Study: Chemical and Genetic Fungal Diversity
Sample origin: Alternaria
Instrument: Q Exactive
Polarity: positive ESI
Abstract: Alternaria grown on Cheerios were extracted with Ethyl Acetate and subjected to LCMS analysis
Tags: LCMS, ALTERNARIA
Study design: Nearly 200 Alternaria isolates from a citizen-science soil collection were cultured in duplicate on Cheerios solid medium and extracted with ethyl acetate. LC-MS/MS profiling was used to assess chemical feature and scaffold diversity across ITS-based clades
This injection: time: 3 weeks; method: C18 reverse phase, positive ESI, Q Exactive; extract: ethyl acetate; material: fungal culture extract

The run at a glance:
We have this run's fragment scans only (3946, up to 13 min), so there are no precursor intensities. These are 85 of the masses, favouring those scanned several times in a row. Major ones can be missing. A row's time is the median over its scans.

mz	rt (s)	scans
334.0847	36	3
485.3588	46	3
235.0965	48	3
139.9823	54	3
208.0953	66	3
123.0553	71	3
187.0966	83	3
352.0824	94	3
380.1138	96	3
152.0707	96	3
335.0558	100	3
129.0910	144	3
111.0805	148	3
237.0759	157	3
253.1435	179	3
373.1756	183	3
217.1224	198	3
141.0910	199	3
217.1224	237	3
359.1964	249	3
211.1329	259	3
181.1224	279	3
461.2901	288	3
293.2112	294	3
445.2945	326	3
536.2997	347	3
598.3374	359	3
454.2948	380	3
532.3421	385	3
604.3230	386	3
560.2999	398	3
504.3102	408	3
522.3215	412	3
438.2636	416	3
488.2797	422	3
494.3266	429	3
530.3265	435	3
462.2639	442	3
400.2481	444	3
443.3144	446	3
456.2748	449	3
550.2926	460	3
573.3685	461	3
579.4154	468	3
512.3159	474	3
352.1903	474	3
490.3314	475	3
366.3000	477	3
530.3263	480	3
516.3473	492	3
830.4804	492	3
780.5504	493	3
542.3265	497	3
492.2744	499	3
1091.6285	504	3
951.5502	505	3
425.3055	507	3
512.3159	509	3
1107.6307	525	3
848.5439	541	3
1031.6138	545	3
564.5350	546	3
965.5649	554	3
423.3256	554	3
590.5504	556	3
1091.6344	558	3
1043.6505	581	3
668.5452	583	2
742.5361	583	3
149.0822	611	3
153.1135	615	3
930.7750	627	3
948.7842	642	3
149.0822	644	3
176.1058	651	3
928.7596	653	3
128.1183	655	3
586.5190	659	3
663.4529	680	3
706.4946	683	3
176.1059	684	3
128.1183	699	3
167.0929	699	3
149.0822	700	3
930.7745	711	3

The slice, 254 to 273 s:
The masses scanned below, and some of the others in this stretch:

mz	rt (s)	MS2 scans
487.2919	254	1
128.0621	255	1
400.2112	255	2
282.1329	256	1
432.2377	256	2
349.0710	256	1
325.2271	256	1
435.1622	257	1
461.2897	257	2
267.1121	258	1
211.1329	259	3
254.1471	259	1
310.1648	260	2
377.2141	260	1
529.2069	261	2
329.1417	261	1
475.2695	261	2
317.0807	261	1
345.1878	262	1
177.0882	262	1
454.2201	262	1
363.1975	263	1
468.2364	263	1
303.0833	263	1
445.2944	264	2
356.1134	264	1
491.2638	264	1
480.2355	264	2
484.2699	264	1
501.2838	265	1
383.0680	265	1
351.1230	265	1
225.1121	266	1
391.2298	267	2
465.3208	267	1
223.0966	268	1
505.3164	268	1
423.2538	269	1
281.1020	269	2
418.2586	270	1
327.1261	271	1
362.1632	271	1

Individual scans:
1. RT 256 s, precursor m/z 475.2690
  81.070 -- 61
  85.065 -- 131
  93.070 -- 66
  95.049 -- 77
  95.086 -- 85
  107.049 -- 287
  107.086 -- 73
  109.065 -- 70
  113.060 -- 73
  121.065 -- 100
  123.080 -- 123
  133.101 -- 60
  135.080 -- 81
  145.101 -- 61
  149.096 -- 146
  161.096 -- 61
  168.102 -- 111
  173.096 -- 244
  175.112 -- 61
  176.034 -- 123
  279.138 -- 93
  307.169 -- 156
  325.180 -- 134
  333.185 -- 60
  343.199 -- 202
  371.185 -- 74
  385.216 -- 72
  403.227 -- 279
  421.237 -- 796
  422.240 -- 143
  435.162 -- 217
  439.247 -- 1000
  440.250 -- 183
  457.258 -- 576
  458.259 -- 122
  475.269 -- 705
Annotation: Composition C27H39O7+; not identified further. This scan alone may not settle the call.

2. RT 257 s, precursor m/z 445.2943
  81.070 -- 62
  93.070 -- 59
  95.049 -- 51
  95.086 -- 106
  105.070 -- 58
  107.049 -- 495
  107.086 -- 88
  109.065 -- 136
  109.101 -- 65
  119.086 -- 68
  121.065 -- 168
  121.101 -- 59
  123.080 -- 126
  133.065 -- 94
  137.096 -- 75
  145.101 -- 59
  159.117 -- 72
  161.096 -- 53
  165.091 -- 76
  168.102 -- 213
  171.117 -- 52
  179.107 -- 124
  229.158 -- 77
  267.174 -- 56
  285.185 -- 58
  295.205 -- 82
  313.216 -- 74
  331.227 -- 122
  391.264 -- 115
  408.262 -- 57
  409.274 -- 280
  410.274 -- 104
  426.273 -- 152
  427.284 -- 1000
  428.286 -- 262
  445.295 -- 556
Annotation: Composition C27H41O5+; not identified further.

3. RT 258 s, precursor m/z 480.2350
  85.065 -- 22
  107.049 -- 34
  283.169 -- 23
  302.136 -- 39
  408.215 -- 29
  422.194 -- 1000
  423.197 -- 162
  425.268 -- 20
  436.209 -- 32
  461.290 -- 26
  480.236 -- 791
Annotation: Likely formula C26H35NO6 ([M+Na]+, ion C26H35NNaO6+).

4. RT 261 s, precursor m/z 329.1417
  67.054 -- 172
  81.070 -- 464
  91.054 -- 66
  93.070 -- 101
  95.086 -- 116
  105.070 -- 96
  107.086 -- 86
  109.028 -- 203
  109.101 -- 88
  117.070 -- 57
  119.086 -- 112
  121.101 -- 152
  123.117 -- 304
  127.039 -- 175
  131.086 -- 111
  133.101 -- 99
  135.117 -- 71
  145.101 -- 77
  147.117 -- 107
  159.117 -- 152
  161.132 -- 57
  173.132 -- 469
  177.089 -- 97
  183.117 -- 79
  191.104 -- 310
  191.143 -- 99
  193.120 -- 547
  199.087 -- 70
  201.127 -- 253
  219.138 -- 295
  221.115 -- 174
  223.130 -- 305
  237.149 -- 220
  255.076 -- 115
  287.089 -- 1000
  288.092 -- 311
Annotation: Low-mass fragments fit 173.132 C13H17+, 127.039 C6H7O3+, 123.117 C9H15+, 109.028 C6H5O2+, 81.070 C6H9+.

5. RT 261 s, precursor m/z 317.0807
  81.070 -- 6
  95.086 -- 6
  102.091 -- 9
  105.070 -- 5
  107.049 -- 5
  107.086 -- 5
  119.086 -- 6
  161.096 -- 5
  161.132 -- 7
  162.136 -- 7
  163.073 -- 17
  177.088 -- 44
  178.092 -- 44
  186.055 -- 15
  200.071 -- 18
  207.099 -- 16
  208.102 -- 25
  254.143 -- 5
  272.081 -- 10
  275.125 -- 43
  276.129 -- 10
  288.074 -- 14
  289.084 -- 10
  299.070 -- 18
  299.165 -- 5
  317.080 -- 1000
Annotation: Ion formula probably C20H13O4+. Another ion of the same compound would help confirm this.

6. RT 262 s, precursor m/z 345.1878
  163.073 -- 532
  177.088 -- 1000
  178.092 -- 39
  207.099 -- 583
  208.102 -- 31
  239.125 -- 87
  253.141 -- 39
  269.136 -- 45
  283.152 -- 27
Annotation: Ion formula probably C13H25N6O5+. Another ion of the same compound would help confirm this.

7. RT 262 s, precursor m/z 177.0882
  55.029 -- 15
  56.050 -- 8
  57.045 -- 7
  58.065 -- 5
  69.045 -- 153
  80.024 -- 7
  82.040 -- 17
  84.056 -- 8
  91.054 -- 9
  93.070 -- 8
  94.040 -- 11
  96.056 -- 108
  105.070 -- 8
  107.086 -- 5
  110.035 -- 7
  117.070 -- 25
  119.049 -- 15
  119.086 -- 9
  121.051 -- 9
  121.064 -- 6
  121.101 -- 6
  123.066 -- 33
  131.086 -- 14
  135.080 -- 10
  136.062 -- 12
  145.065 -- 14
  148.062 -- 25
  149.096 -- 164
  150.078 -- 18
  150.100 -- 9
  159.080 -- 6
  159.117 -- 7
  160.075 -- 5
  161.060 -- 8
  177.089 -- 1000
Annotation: Ion formula probably C7H9N6+.

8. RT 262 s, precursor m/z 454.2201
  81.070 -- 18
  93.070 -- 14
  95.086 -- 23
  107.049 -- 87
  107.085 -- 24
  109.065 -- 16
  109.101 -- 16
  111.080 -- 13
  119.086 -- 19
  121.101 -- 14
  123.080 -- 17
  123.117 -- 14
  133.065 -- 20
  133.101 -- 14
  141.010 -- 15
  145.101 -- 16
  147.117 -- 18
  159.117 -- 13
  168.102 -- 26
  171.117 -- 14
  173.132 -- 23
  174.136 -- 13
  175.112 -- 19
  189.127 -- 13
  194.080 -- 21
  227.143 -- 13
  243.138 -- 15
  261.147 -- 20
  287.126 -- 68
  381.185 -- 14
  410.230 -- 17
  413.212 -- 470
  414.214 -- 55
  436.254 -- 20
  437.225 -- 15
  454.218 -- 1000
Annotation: Ion formula probably C24H33NNaO6+. This scan alone may not settle the call.

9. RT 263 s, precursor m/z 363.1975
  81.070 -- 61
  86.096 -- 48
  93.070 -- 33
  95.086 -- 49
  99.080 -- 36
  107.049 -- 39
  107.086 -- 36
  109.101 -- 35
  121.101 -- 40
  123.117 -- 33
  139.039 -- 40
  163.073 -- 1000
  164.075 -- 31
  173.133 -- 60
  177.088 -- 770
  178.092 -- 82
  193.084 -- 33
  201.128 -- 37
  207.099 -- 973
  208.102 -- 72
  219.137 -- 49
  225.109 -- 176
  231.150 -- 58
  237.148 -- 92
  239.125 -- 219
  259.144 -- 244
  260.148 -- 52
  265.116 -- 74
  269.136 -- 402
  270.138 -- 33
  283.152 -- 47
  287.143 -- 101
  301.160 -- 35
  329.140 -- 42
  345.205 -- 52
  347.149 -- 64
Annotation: Low-mass fragments fit 173.133 C13H17+, 81.070 C6H9+.

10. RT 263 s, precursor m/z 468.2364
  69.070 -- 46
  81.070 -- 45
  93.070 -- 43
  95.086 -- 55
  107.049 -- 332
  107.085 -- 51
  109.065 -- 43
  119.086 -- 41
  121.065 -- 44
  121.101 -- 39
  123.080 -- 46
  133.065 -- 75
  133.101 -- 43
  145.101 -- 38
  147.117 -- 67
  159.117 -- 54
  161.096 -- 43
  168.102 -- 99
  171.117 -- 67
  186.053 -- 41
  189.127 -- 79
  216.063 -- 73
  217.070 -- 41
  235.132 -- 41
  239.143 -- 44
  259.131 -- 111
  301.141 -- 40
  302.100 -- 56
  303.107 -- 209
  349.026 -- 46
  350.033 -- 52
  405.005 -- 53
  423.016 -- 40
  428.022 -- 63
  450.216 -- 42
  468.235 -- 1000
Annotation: Formula candidates: C20H39NO9P+, score 0.31. Low-mass fragments fit 171.117 C13H15+, 159.117 C12H15+, 107.085 C8H11+, 107.049 C7H7O+, 95.086 C7H11+.

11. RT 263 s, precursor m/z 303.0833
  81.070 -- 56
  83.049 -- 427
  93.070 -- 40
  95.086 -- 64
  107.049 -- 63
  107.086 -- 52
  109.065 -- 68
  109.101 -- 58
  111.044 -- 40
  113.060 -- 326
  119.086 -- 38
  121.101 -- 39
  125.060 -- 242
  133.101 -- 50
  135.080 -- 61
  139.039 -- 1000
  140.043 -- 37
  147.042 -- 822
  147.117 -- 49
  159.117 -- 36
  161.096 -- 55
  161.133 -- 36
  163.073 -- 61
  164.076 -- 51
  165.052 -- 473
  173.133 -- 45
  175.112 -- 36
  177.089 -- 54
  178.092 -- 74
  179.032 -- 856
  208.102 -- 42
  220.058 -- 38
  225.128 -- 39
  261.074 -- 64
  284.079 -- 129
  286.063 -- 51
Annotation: Low-mass fragments fit 139.039 C7H7O3+, 125.060 C7H9O2+, 113.060 C6H9O2+, 109.065 C7H9O+, 83.049 C5H7O+.

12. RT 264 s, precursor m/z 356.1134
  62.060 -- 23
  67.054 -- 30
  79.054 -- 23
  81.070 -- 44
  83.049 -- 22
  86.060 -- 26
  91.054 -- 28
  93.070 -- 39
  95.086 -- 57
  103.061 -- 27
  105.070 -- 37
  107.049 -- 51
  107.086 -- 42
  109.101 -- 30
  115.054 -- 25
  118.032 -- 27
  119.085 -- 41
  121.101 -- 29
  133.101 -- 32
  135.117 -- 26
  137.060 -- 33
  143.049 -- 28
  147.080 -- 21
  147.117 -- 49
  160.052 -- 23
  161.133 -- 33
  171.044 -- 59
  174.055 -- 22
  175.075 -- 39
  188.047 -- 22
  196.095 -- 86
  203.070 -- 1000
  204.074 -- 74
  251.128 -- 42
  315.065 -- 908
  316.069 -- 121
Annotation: Composition C19H18NO6+; not identified further. Some main peaks are unassigned, so the spectrum may be mixed.

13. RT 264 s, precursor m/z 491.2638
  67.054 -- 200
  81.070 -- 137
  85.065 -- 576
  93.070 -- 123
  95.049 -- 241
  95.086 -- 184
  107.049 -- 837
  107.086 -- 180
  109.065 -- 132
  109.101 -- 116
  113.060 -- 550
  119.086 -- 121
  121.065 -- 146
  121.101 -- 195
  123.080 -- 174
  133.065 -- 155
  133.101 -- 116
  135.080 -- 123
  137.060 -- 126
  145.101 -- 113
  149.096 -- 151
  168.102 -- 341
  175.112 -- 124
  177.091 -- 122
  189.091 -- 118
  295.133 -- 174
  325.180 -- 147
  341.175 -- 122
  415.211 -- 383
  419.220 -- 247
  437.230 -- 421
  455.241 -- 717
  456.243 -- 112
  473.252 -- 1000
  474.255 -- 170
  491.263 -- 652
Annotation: Likely formula C27H38O8 ([M+H]+, ion C27H39O8+).

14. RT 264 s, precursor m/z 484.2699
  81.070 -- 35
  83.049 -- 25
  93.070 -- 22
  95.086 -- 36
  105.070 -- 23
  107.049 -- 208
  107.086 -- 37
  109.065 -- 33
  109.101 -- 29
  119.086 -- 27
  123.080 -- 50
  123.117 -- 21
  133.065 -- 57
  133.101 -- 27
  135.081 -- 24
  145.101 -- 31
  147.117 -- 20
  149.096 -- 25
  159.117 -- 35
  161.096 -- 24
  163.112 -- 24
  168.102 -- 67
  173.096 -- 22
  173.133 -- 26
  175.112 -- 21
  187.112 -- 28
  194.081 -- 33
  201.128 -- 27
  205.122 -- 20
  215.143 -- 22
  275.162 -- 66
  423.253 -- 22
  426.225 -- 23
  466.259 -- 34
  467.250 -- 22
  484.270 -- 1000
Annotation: Ion formula probably C28H38NO6+.

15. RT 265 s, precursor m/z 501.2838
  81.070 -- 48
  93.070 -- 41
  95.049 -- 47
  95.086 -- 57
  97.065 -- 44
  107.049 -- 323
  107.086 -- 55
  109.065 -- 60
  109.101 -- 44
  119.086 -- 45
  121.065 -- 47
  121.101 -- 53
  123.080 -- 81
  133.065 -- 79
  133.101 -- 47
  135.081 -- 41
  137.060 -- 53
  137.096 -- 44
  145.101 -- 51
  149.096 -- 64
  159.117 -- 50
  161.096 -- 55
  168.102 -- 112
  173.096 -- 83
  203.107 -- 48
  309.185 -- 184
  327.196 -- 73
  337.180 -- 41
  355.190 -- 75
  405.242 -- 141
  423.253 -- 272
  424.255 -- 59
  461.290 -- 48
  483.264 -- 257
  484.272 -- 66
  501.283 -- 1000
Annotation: Composition C29H41O7+; not identified further. This scan alone may not settle the call.

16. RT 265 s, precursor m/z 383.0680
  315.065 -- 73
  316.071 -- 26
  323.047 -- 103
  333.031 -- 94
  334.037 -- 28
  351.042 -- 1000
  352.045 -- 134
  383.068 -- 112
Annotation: Likely formula C21H15ClO5 ([M+H]+, ion C21H16ClO5+).

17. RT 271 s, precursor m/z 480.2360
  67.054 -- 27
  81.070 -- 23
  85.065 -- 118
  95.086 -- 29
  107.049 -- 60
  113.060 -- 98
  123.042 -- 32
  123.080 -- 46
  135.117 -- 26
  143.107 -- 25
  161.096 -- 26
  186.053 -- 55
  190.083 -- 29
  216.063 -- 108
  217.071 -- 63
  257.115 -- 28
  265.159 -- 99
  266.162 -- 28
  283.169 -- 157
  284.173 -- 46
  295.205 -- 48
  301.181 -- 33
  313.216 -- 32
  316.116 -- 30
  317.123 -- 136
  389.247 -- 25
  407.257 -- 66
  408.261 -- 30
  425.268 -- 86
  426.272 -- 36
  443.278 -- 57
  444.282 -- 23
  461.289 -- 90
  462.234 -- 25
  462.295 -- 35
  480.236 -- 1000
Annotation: Low-mass fragments fit 123.080 C8H11O+, 113.060 C6H9O2+, 107.049 C7H7O+, 95.086 C7H11+, 85.065 C5H9O+.

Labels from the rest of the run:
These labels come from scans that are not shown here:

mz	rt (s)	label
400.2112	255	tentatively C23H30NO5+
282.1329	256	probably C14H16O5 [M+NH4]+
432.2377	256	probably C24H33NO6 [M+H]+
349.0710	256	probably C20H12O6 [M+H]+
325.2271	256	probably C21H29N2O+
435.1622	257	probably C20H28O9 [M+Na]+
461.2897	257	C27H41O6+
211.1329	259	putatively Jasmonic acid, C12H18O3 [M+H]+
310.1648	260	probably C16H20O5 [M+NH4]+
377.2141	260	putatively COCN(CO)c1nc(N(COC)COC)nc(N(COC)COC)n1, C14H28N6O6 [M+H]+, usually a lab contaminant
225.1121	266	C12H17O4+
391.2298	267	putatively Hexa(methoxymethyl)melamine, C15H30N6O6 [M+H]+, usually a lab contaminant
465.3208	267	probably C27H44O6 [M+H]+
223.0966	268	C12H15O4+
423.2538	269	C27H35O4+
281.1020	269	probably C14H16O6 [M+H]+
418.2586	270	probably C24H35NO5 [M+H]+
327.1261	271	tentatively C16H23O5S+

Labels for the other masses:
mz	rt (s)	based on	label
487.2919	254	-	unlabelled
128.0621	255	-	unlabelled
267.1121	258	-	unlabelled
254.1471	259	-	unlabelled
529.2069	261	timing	probably [2M+H]+ of the molecule that gives 282.1329 (C14H16O5)
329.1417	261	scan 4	unlabelled
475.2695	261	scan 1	probably C27H39O7+
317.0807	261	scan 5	tentatively C20H13O4+
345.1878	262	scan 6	tentatively C13H25N6O5+
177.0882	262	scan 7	tentatively C7H9N6+
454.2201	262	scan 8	tentatively C24H33NNaO6+
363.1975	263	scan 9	unlabelled
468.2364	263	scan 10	unlabelled
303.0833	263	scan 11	unlabelled
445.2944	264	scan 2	C27H41O5+
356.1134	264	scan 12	probably C19H18NO6+ (the spectrum may be mixed)
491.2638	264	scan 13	probably C27H38O8 [M+H]+
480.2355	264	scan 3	probably C26H35NO6 [M+Na]+
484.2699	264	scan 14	tentatively C28H38NO6+
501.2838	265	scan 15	probably C29H41O7+
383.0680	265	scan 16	probably C21H15ClO5 [M+H]+
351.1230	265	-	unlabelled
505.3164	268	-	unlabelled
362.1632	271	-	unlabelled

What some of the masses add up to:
- At 256 s, 2 masses probably come from one molecule, C14H16O5: 282.1329 [M+NH4]+ and 529.2069 [2M+H]+.